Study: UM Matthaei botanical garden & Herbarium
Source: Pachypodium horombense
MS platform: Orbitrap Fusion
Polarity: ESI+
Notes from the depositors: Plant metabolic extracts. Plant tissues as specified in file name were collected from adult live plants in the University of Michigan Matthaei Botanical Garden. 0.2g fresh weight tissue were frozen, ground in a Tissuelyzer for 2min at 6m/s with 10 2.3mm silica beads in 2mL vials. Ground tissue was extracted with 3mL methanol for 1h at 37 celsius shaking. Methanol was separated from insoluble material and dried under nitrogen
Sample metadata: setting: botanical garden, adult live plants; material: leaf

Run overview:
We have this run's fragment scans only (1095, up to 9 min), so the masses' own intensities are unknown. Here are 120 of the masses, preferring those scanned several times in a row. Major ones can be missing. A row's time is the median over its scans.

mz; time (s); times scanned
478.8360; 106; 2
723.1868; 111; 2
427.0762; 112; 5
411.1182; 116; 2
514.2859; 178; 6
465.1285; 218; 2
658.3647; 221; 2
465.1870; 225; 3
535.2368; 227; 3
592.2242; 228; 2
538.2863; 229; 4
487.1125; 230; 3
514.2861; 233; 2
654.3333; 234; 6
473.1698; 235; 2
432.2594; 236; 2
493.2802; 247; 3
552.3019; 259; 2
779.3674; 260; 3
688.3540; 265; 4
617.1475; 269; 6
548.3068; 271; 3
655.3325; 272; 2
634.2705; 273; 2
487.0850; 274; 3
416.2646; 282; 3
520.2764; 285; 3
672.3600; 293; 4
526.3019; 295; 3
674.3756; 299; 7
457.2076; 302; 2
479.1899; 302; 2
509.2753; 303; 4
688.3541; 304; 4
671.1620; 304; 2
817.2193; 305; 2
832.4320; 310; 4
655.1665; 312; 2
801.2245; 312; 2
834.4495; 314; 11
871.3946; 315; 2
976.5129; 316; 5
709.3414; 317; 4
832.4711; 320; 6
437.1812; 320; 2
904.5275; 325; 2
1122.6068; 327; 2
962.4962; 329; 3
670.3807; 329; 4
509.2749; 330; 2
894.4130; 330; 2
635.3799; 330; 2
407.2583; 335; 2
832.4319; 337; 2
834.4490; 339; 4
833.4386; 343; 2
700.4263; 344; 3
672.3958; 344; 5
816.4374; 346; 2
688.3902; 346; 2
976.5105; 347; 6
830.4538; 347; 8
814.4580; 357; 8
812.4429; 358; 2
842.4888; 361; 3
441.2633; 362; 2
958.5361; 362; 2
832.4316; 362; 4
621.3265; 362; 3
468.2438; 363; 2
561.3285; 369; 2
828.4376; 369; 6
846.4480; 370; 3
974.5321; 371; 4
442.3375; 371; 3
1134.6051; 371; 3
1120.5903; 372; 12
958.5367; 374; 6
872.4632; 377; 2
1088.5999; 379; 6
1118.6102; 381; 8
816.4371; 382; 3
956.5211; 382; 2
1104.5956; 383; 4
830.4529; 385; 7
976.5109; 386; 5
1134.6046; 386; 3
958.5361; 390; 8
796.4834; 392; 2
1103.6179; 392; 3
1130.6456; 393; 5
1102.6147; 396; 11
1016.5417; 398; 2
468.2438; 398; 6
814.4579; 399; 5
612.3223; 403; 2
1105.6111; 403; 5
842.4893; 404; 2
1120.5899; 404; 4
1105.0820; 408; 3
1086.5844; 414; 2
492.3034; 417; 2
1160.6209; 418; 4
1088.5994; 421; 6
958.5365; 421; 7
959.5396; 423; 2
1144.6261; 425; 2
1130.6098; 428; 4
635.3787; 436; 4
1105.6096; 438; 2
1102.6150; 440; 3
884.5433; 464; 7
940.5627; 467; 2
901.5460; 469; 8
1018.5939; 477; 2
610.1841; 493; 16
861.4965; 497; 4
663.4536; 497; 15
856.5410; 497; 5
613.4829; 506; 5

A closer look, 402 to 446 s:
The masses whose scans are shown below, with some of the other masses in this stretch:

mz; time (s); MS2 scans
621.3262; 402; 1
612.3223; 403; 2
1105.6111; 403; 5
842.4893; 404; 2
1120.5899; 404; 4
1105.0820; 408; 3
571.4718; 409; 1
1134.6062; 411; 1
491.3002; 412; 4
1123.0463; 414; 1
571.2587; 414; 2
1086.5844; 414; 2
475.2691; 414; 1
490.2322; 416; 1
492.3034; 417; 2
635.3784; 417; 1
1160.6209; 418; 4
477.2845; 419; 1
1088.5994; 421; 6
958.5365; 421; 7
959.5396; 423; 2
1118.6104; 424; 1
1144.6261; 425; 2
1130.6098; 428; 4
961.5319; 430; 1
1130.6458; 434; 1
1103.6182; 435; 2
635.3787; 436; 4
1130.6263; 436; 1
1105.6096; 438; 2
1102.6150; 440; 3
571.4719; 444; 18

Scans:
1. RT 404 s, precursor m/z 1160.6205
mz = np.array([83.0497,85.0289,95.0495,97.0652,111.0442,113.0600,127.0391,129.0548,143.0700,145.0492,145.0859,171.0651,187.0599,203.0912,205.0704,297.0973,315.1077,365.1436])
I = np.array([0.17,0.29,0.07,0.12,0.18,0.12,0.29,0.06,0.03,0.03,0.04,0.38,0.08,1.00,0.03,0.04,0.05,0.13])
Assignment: Best ion formula, uncertain: C57H94NO23+.
Peak assignments: m/z 365.1436 C15H25O10+; m/z 315.1077 C14H19O8+; m/z 203.0912 C9H15O5+; m/z 187.0599 C8H11O5+; m/z 171.0651 C8H11O4+; m/z 129.0548 C6H9O3+; m/z 127.0391 C6H7O3+; m/z 113.0600 C6H9O2+; m/z 111.0442 C6H7O2+; m/z 97.0652 C6H9O+; m/z 95.0495 C6H7O+; m/z 85.0289 C4H5O2+; m/z 83.0497 C5H7O+

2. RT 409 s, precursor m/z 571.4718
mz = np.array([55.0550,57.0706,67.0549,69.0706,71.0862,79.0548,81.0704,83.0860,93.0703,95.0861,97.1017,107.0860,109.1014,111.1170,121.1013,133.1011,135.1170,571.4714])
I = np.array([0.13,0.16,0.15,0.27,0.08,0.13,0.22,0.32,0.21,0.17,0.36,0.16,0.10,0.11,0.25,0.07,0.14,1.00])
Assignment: Best ion formula, uncertain: C37H63O4+.
Peak assignments: m/z 571.4714 C37H63O4+ (precursor); m/z 135.1170 C10H15+; m/z 133.1011 C10H13+; m/z 121.1013 C9H13+; m/z 111.1170 C8H15+; m/z 109.1014 C8H13+; m/z 107.0860 C8H11+; m/z 97.1017 C7H13+; m/z 95.0861 C7H11+; m/z 93.0703 C7H9+; m/z 83.0860 C6H11+; m/z 81.0704 C6H9+; m/z 79.0548 C6H7+; m/z 71.0862 C5H11+; m/z 69.0706 C5H9+; m/z 67.0549 C5H7+; m/z 57.0706 C4H9+; m/z 55.0550 C4H7+

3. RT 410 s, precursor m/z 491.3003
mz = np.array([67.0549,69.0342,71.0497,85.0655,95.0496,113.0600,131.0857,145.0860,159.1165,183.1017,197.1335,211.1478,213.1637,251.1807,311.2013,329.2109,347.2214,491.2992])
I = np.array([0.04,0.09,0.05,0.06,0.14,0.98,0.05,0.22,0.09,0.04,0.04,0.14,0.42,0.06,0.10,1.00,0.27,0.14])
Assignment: The ion is C28H43O7+.
Peak assignments: m/z 491.2992 C28H43O7+ (precursor); m/z 347.2214 C21H31O4+ loss of C7H12O3; m/z 329.2109 C21H29O3+ loss of C7H14O4; m/z 311.2013 C21H27O2+ loss of C7H16O5; m/z 251.1807 C19H23+; m/z 213.1637 C16H21+; m/z 211.1478 C16H19+; m/z 183.1017 C10H15O3+; m/z 159.1165 C12H15+; m/z 145.0860 C7H13O3+; m/z 131.0857 C10H11+; m/z 113.0600 C6H9O2+; m/z 95.0496 C6H7O+; m/z 85.0655 C5H9O+; m/z 71.0497 C4H7O+; m/z 69.0342 C4H5O+; m/z 67.0549 C5H7+
Ranked candidates for C28H42O7 [M+H]+: COC1CC(OC2CCC3(C)C(=CCC4C3CCC3(C)C5C6COC43OC5CO6)C2)OC(C)C1O 18%; none of these 82%

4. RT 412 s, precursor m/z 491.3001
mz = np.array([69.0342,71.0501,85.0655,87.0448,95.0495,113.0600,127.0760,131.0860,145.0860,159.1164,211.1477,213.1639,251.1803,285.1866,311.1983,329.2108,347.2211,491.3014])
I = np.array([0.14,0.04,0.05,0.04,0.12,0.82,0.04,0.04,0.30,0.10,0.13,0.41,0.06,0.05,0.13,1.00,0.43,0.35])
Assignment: The ion is C28H43O7+.
Peak assignments: m/z 491.3014 C28H43O7+ (precursor); m/z 347.2211 C21H31O4+ loss of C7H12O3; m/z 329.2108 C21H29O3+ loss of C7H14O4; m/z 285.1866 C19H25O2+; m/z 251.1803 C19H23+; m/z 213.1639 C16H21+; m/z 211.1477 C16H19+; m/z 159.1164 C12H15+; m/z 145.0860 C7H13O3+; m/z 131.0860 C10H11+; m/z 127.0760 C7H11O2+; m/z 113.0600 C6H9O2+; m/z 95.0495 C6H7O+; m/z 85.0655 C5H9O+; m/z 69.0342 C4H5O+

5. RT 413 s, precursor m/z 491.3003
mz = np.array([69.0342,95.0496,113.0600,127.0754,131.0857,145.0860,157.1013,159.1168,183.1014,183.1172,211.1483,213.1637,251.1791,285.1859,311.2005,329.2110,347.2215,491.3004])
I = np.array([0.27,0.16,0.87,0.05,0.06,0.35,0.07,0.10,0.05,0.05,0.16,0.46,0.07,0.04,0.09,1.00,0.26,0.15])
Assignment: The ion is C28H43O7+.
Peak assignments: m/z 491.3004 C28H43O7+ (precursor); m/z 347.2215 C21H31O4+ loss of C7H12O3; m/z 329.2110 C21H29O3+ loss of C7H14O4; m/z 311.2005 C21H27O2+ loss of C7H16O5; m/z 285.1859 C19H25O2+; m/z 251.1791 C19H23+; m/z 213.1637 C16H21+; m/z 211.1483 C16H19+; m/z 183.1172 C14H15+; m/z 183.1014 C10H15O3+; m/z 159.1168 C12H15+; m/z 157.1013 C12H13+; m/z 145.0860 C7H13O3+; m/z 131.0857 C10H11+; m/z 127.0754 C7H11O2+; m/z 113.0600 C6H9O2+; m/z 95.0496 C6H7O+; m/z 69.0342 C4H5O+

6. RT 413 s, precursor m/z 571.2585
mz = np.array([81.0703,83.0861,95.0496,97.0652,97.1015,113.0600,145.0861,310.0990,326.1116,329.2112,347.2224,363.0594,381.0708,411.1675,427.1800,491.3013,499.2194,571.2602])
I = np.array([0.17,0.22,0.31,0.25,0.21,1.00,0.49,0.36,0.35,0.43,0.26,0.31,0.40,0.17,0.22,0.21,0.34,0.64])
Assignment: Precursor loses SO3 to 491.3013. Low-mass fragments fit 145.0861 C7H13O3+, 113.0600 C6H9O2+, 97.1015 C7H13+, 97.0652 C6H9O+, 95.0496 C6H7O+, 83.0861 C6H11+, 81.0703 C6H9+.

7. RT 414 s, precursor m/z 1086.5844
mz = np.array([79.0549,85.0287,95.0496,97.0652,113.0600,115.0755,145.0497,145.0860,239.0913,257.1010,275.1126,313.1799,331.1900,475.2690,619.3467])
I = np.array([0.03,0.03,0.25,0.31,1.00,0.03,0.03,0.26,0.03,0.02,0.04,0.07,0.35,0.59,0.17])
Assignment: Likely formula C54H84O21 ([M+NH4]+, ion C54H88NO21+). Likely class: Organooxygen compounds.
Peak assignments: m/z 619.3467 C34H51O10+; m/z 475.2690 C27H39O7+; m/z 331.1900 C20H27O4+; m/z 313.1799 C20H25O3+; m/z 145.0860 C7H13O3+; m/z 113.0600 C6H9O2+; m/z 97.0652 C6H9O+; m/z 95.0496 C6H7O+
Ranked candidates for C54H84O21 [M+NH4]+: COC1CC(OC2CC3=CCC4C(=O)C(c5ccoc5C)CCC4C3(C)CC2O)OC(C)C1OC1CC(OC)C(OC2CC(OC)C(OC3CC(OC)C(OC4OC(CO)C(O)C(O)C4O)C(C)O3)C(C)O2)C(C)O1 (in silico) 13%; none of these 87%

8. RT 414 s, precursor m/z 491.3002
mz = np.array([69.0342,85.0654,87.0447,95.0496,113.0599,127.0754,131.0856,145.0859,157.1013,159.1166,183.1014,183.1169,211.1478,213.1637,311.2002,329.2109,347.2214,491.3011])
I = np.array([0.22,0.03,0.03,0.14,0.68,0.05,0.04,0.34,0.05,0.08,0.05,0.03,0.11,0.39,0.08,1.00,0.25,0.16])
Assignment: The ion is C28H43O7+.
Peak assignments: m/z 491.3011 C28H43O7+ (precursor); m/z 347.2214 C21H31O4+ loss of C7H12O3; m/z 329.2109 C21H29O3+ loss of C7H14O4; m/z 311.2002 C21H27O2+ loss of C7H16O5; m/z 213.1637 C16H21+; m/z 211.1478 C16H19+; m/z 183.1014 C10H15O3+; m/z 159.1166 C12H15+; m/z 157.1013 C12H13+; m/z 145.0859 C7H13O3+; m/z 131.0856 C10H11+; m/z 127.0754 C7H11O2+; m/z 113.0599 C6H9O2+; m/z 95.0496 C6H7O+; m/z 69.0342 C4H5O+

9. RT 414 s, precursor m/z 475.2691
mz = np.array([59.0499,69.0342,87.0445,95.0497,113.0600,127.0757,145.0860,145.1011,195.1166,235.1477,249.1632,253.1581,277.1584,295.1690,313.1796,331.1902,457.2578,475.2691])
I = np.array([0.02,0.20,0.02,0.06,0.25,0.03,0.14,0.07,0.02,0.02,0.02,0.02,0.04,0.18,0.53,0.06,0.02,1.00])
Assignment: The ion is C27H39O7+.
Peak assignments: m/z 475.2691 C27H39O7+ (precursor); m/z 457.2578 C27H37O6+ loss of H2O; m/z 331.1902 C20H27O4+ loss of C7H12O3; m/z 313.1796 C20H25O3+ loss of C7H14O4; m/z 295.1690 C20H23O2+ loss of C7H16O5; m/z 253.1581 C18H21O+; m/z 235.1477 C18H19+; m/z 145.1011 C11H13+; m/z 145.0860 C7H13O3+; m/z 127.0757 C7H11O2+; m/z 113.0600 C6H9O2+; m/z 95.0497 C6H7O+; m/z 69.0342 C4H5O+; m/z 59.0499 C3H7O+

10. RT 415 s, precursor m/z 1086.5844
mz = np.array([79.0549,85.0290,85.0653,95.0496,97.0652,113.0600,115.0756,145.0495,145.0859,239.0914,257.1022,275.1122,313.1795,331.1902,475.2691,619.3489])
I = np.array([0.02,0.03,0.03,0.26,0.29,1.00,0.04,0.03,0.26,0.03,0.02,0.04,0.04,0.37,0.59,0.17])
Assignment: Likely formula C54H84O21 ([M+NH4]+, ion C54H88NO21+). Likely class: Organooxygen compounds.
Peak assignments: m/z 619.3489 C34H51O10+; m/z 475.2691 C27H39O7+; m/z 331.1902 C20H27O4+; m/z 313.1795 C20H25O3+; m/z 145.0859 C7H13O3+; m/z 113.0600 C6H9O2+; m/z 97.0652 C6H9O+; m/z 95.0496 C6H7O+
Ranked candidates for C54H84O21 [M+NH4]+: COC1CC(OC2CC3=CCC4C(=O)C(c5ccoc5C)CCC4C3(C)CC2O)OC(C)C1OC1CC(OC)C(OC2CC(OC)C(OC3CC(OC)C(OC4OC(CO)C(O)C(O)C4O)C(C)O3)C(C)O2)C(C)O1 (in silico) 13%; none of these 87%

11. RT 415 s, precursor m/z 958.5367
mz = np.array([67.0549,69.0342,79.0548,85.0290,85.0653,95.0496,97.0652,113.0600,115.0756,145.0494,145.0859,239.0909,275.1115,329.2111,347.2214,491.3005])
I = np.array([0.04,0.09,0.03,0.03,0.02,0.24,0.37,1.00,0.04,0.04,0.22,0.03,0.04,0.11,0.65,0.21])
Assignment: Likely formula C48H76O18 ([M+NH4]+, ion C48H80NO18+).
Peak assignments: m/z 491.3005 C28H43O7+; m/z 347.2214 C21H31O4+; m/z 329.2111 C21H29O3+; m/z 145.0859 C7H13O3+; m/z 115.0756 C6H11O2+; m/z 113.0600 C6H9O2+; m/z 97.0652 C6H9O+; m/z 95.0496 C6H7O+; m/z 69.0342 C4H5O+
Ranked candidates for C48H76O18 [M+NH4]+: COC1CC(OC2CCC3(C)C(=CCC4C3CCC3(C)C5C6COC5(C)OC43O6)C2)OC(C)C1OC1CC(OC)C(OC2CC(OC)C(OC3OC(CO)C(O)C(O)C3O)C(C)O2)C(C)O1 (in silico) 9%; COC1CC(OC2CCC3(C)C(=CCC45OC(C)C6CCC(=O)C6(C)C(CC43)O5)C2)OC(C)C1OC1CC(OC)C(OC2CC(OC)C(OC3OC(CO)C(O)C(O)C3O)C(C)O2)C(C)O1 (in silico) 7%; none of these 84%

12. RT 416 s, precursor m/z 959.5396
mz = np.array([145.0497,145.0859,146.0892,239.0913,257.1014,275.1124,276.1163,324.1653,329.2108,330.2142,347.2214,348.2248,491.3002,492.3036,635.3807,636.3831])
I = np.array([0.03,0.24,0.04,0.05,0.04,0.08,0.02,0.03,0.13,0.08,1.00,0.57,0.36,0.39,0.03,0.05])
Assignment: Likely formula C48H76O18 ([M+NH4]+, ion C48H80NO18+). The selected precursor is its M+1 isotope peak.

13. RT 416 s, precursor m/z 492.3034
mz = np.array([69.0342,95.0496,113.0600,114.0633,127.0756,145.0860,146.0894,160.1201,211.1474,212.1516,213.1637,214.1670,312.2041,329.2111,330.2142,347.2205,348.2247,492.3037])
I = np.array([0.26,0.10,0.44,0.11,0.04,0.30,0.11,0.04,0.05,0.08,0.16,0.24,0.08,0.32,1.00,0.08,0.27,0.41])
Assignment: Best ion formula, uncertain: C28H43O7+. The selected precursor is its M+1 isotope peak.

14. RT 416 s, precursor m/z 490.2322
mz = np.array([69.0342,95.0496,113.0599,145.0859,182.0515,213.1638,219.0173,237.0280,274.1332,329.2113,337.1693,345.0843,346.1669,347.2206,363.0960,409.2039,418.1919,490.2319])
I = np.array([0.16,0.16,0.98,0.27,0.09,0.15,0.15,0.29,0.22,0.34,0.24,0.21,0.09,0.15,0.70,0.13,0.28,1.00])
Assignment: Low-mass fragments fit 113.0599 C6H9O2+, 95.0496 C6H7O+, 69.0342 C4H5O+.

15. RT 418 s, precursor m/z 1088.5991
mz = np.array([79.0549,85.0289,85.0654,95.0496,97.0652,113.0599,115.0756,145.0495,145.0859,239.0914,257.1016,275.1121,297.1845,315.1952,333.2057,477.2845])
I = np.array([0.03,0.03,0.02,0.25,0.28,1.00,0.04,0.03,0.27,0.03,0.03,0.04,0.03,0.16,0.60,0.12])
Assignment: Likely formula C54H86O21 ([M+NH4]+, ion C54H90NO21+). Likely class: Organooxygen compounds.
Peak assignments: m/z 477.2845 C27H41O7+; m/z 333.2057 C20H29O4+; m/z 315.1952 C20H27O3+; m/z 145.0859 C7H13O3+; m/z 113.0599 C6H9O2+; m/z 97.0652 C6H9O+; m/z 95.0496 C6H7O+

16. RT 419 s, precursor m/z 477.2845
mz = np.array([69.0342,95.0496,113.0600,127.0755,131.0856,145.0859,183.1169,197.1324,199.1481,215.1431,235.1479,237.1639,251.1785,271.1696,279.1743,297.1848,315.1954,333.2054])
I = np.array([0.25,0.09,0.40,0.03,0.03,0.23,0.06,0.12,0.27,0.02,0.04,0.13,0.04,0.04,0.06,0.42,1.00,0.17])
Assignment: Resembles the [M+H]+ spectrum of Periplocymarin (COC1CC(OC2CCC3(C)C4CCC5(C)C(C6=CC(=O)OC6)CCC5(O)C4CCC3(O)C2)OC(C)C1O, m/z 535.3265); the precursor differs by -C3H6O. Formula C27H40O7, [M+H]+. Treat the relationship as a lead only.
Peak assignments: m/z 333.2054 C20H29O4+ loss of C7H12O3; m/z 315.1954 C20H27O3+ loss of C7H14O4; m/z 297.1848 C20H25O2+ loss of C7H16O5; m/z 145.0859 C7H13O3+; m/z 113.0600 C6H9O2+; m/z 95.0496 C6H7O+; m/z 69.0342 C4H5O+

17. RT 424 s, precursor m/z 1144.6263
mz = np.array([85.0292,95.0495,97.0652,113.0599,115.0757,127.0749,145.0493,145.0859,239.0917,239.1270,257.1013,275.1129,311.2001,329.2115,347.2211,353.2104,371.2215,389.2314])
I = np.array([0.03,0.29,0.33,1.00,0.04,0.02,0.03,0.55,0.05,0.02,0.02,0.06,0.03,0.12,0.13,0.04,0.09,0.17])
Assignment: Low-mass fragments fit 113.0599 C6H9O2+, 97.0652 C6H9O+, 95.0495 C6H7O+.

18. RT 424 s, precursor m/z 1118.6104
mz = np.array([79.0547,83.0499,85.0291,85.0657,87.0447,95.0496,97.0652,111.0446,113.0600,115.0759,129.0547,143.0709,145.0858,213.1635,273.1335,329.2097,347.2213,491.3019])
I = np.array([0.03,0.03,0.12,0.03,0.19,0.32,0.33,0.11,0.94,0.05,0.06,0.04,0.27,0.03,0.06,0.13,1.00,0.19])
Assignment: Likely formula C55H88O22 ([M+NH4]+, ion C55H92NO22+). Likely class: Organooxygen compounds.
Peak assignments: m/z 491.3019 C28H43O7+; m/z 347.2213 C21H31O4+; m/z 329.2097 C21H29O3+; m/z 273.1335 C13H21O6+; m/z 145.0858 C7H13O3+; m/z 129.0547 C6H9O3+; m/z 115.0759 C6H11O2+; m/z 113.0600 C6H9O2+; m/z 111.0446 C6H7O2+; m/z 97.0652 C6H9O+; m/z 95.0496 C6H7O+; m/z 87.0447 C4H7O2+; m/z 85.0291 C4H5O2+
Ranked candidates for C55H88O22 [M+NH4]+: COC1CC(OC2CCC3(C)C(=CCC45OC(C)C6CC(O)C(=O)C6(C)C(CC43)O5)C2)OC(C)C1OC1CC(OC)C(OC2CC(OC)C(OC3CC(OC)C(OC4OC(CO)C(O)C(O)C4O)C(C)O3)C(C)O2)C(C)O1 (in silico) 13%; COC1CC(OOC2CCC3(C)C(=CCC45OC(C)C6CCC(=O)C6(C)C(CC43)O5)C2)OC(C)C1OC1CC(OC)C(OC2CC(OC)C(OC3CC(OC)C(OC4OC(CO)C(O)C(O)C4O)C(C)O3)C(C)O2)C(C)O1 7%; COC1CC(OC2C(C)OC(C3CCC4(CO)C(=CCC5C4CCC4(C)C6C7COC6(C)OC54O7)C3)CC2OC)OC(C)C1OC1CC(OC)C(OC2OC(C)C(OC3OC(CO)C(O)C(O)C3O)C(OC)C2O)C(C)O1 5%; COC1CC(OC2CCC3(CO)C(=CCC4C3CCC3(C)C5C6COC5(C)OC43O6)C2)OC(C)C1OC1CC(OC)C(OC2CC(OC)C(OC3CC(OC)C(OC4OC(CO)C(O)C(O)C4O)C(C)O3)C(C)O2)C(C)O1 (in silico) 4%; none of these 71%

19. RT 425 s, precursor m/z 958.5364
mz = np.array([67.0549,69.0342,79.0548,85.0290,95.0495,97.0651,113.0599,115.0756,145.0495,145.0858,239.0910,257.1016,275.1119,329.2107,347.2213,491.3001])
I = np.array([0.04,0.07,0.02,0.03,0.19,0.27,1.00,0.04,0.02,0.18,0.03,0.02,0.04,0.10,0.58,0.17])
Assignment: Likely formula C48H76O18 ([M+NH4]+, ion C48H80NO18+).
Peak assignments: m/z 491.3001 C28H43O7+; m/z 347.2213 C21H31O4+; m/z 329.2107 C21H29O3+; m/z 275.1119 C12H19O7+; m/z 145.0858 C7H13O3+; m/z 115.0756 C6H11O2+; m/z 113.0599 C6H9O2+; m/z 97.0651 C6H9O+; m/z 95.0495 C6H7O+; m/z 69.0342 C4H5O+
Ranked candidates for C48H76O18 [M+NH4]+: COC1CC(OC2CCC3(C)C(=CCC4C3CCC3(C)C5C6COC5(C)OC43O6)C2)OC(C)C1OC1CC(OC)C(OC2CC(OC)C(OC3OC(CO)C(O)C(O)C3O)C(C)O2)C(C)O1 (in silico) 9%; COC1CC(OC2CCC3(C)C(=CCC45OC(C)C6CCC(=O)C6(C)C(CC43)O5)C2)OC(C)C1OC1CC(OC)C(OC2CC(OC)C(OC3OC(CO)C(O)C(O)C3O)C(C)O2)C(C)O1 (in silico) 7%; none of these 84%

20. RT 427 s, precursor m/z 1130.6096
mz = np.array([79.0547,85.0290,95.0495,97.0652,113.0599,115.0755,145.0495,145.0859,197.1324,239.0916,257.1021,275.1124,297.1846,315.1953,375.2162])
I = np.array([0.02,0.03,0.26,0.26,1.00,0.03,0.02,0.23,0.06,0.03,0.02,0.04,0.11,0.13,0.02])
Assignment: Likely formula C56H88O22 ([M+NH4]+, ion C56H92NO22+).
Peak assignments: m/z 315.1953 C20H27O3+; m/z 297.1846 C20H25O2+; m/z 197.1324 C15H17+; m/z 145.0859 C7H13O3+; m/z 113.0599 C6H9O2+; m/z 97.0652 C6H9O+; m/z 95.0495 C6H7O+
Ranked candidates for C56H88O22 [M+NH4]+: COC1CC(OC2C(C)OC(C3CCC4(COC(C)=O)C(=CCC5C4CCC4(C)C6C7COC6(C)OC54O7)C3)CC2OC)OC(C)C1OC1CC(O)C(OC2CC(OC)C(OC3OC(CO)C(O)C(O)C3O)C(C)O2)C(C)O1 11%; none of these 89%

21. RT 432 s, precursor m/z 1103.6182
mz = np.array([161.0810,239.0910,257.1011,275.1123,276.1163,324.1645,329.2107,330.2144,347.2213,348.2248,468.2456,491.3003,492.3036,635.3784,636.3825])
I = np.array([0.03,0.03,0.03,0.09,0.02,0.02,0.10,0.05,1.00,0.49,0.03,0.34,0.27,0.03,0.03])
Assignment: Likely formula C55H88O21 ([M+NH4]+, ion C55H92NO21+). The selected precursor is its M+1 isotope peak.

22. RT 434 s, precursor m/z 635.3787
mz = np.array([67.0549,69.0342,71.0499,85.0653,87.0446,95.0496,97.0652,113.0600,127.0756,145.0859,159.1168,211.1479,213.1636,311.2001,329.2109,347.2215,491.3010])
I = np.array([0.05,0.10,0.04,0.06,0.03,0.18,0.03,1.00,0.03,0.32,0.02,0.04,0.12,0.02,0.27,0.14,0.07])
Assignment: [M+H]+ of C35H54O10; a weak lead is COC1CC(OC2C(C)OC(OC3CCC4(C)C(=CCC5C4CCC46C(=O)OC(C)C4CCC56O)C3)CC2OC)OC(C)C1O or something close to it. Likely class: Steroids and steroid derivatives.
Peak assignments: m/z 491.3010 C28H43O7+ loss of C7H12O3; m/z 347.2215 C21H31O4+; m/z 329.2109 C21H29O3+; m/z 213.1636 C16H21+; m/z 211.1479 C16H19+; m/z 145.0859 C7H13O3+; m/z 113.0600 C6H9O2+; m/z 95.0496 C6H7O+; m/z 85.0653 C5H9O+; m/z 71.0499 C4H7O+; m/z 69.0342 C4H5O+; m/z 67.0549 C5H7+
Ranked candidates for C35H54O10 [M+H]+: COC1CC(OC2C(C)OC(OC3CCC4(C)C(=CCC5C4CCC46C(=O)OC(C)C4CCC56O)C3)CC2OC)OC(C)C1O 48%; none of these 52%

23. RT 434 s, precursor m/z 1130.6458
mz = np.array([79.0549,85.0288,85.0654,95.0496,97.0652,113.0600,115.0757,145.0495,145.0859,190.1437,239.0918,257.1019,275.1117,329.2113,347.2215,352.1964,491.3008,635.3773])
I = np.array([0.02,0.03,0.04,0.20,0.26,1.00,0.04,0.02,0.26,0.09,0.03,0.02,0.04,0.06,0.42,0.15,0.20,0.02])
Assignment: Likely formula C57H92O21 ([M+NH4]+, ion C57H96NO21+).
Peak assignments: m/z 491.3008 C28H43O7+; m/z 352.1964 C15H30NO8+; m/z 347.2215 C21H31O4+; m/z 329.2113 C21H29O3+; m/z 190.1437 C9H20NO3+; m/z 145.0859 C7H13O3+; m/z 113.0600 C6H9O2+; m/z 97.0652 C6H9O+; m/z 95.0496 C6H7O+

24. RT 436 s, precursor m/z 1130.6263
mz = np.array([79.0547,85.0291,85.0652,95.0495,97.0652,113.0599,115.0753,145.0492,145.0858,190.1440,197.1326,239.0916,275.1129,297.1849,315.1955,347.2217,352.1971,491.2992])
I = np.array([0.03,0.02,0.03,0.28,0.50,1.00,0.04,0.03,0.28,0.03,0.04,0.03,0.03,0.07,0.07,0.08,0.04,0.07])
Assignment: Low-mass fragments fit 113.0599 C6H9O2+, 97.0652 C6H9O+, 95.0495 C6H7O+.

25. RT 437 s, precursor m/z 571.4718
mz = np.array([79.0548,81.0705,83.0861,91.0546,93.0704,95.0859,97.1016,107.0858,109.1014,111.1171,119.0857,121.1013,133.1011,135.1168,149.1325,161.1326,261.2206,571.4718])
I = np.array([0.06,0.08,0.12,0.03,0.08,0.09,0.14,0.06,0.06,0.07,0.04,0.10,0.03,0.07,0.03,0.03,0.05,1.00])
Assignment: Best ion formula, uncertain: C37H63O4+.
Peak assignments: m/z 571.4718 C37H63O4+ (precursor); m/z 261.2206 C18H29O+; m/z 161.1326 C12H17+; m/z 149.1325 C11H17+; m/z 135.1168 C10H15+; m/z 133.1011 C10H13+; m/z 121.1013 C9H13+; m/z 119.0857 C9H11+; m/z 111.1171 C8H15+; m/z 109.1014 C8H13+; m/z 107.0858 C8H11+; m/z 97.1016 C7H13+; m/z 95.0859 C7H11+; m/z 93.0704 C7H9+; m/z 91.0546 C7H7+; m/z 83.0861 C6H11+; m/z 81.0705 C6H9+; m/z 79.0548 C6H7+

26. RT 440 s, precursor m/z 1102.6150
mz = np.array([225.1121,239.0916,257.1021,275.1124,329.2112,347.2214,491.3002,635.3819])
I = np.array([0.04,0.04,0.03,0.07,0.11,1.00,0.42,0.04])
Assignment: Likely formula C55H88O21 ([M+NH4]+, ion C55H92NO21+).
Peak assignments: m/z 491.3002 C28H43O7+; m/z 347.2214 C21H31O4+; m/z 329.2112 C21H29O3+; m/z 275.1124 C12H19O7+

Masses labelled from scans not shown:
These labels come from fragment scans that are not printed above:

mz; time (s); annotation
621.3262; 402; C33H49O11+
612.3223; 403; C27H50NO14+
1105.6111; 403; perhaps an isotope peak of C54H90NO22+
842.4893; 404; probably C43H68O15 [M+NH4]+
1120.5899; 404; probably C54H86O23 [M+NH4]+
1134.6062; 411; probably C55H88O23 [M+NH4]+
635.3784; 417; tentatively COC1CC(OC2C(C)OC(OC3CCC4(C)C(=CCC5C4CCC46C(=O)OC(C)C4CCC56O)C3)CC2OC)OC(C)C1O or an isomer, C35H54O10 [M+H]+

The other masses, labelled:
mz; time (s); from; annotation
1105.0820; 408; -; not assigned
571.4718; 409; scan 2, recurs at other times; tentatively C37H63O4+ (perhaps background, or a peak's tail)
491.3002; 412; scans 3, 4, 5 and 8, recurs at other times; C28H43O7+ (perhaps background, or a peak's tail)
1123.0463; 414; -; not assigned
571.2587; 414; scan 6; not assigned
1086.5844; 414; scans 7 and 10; probably C54H84O21 [M+NH4]+
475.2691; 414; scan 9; C27H39O7+
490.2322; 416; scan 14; not assigned
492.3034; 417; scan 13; perhaps an isotope peak of C28H43O7+
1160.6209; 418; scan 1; tentatively C57H94NO23+
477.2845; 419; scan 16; probably C27H40O7 [M+H]+
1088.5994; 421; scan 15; probably C54H86O21 [M+NH4]+
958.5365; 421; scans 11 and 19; probably C48H76O18 [M+NH4]+
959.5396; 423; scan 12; perhaps an isotope peak of C48H80NO18+
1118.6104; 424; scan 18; probably C55H88O22 [M+NH4]+
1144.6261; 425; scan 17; not assigned
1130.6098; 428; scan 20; probably C56H88O22 [M+NH4]+
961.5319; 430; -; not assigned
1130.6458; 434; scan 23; probably C57H92O21 [M+NH4]+
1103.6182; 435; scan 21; perhaps an isotope peak of C55H92NO21+
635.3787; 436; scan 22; tentatively COC1CC(OC2C(C)OC(OC3CCC4(C)C(=CCC5C4CCC46C(=O)OC(C)C4CCC56O)C3)CC2OC)OC(C)C1O or an isomer, C35H54O10 [M+H]+
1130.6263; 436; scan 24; not assigned
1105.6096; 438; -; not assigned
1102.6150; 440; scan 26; probably C55H88O21 [M+NH4]+
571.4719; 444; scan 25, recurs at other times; tentatively C37H63O4+ (perhaps background, or a peak's tail)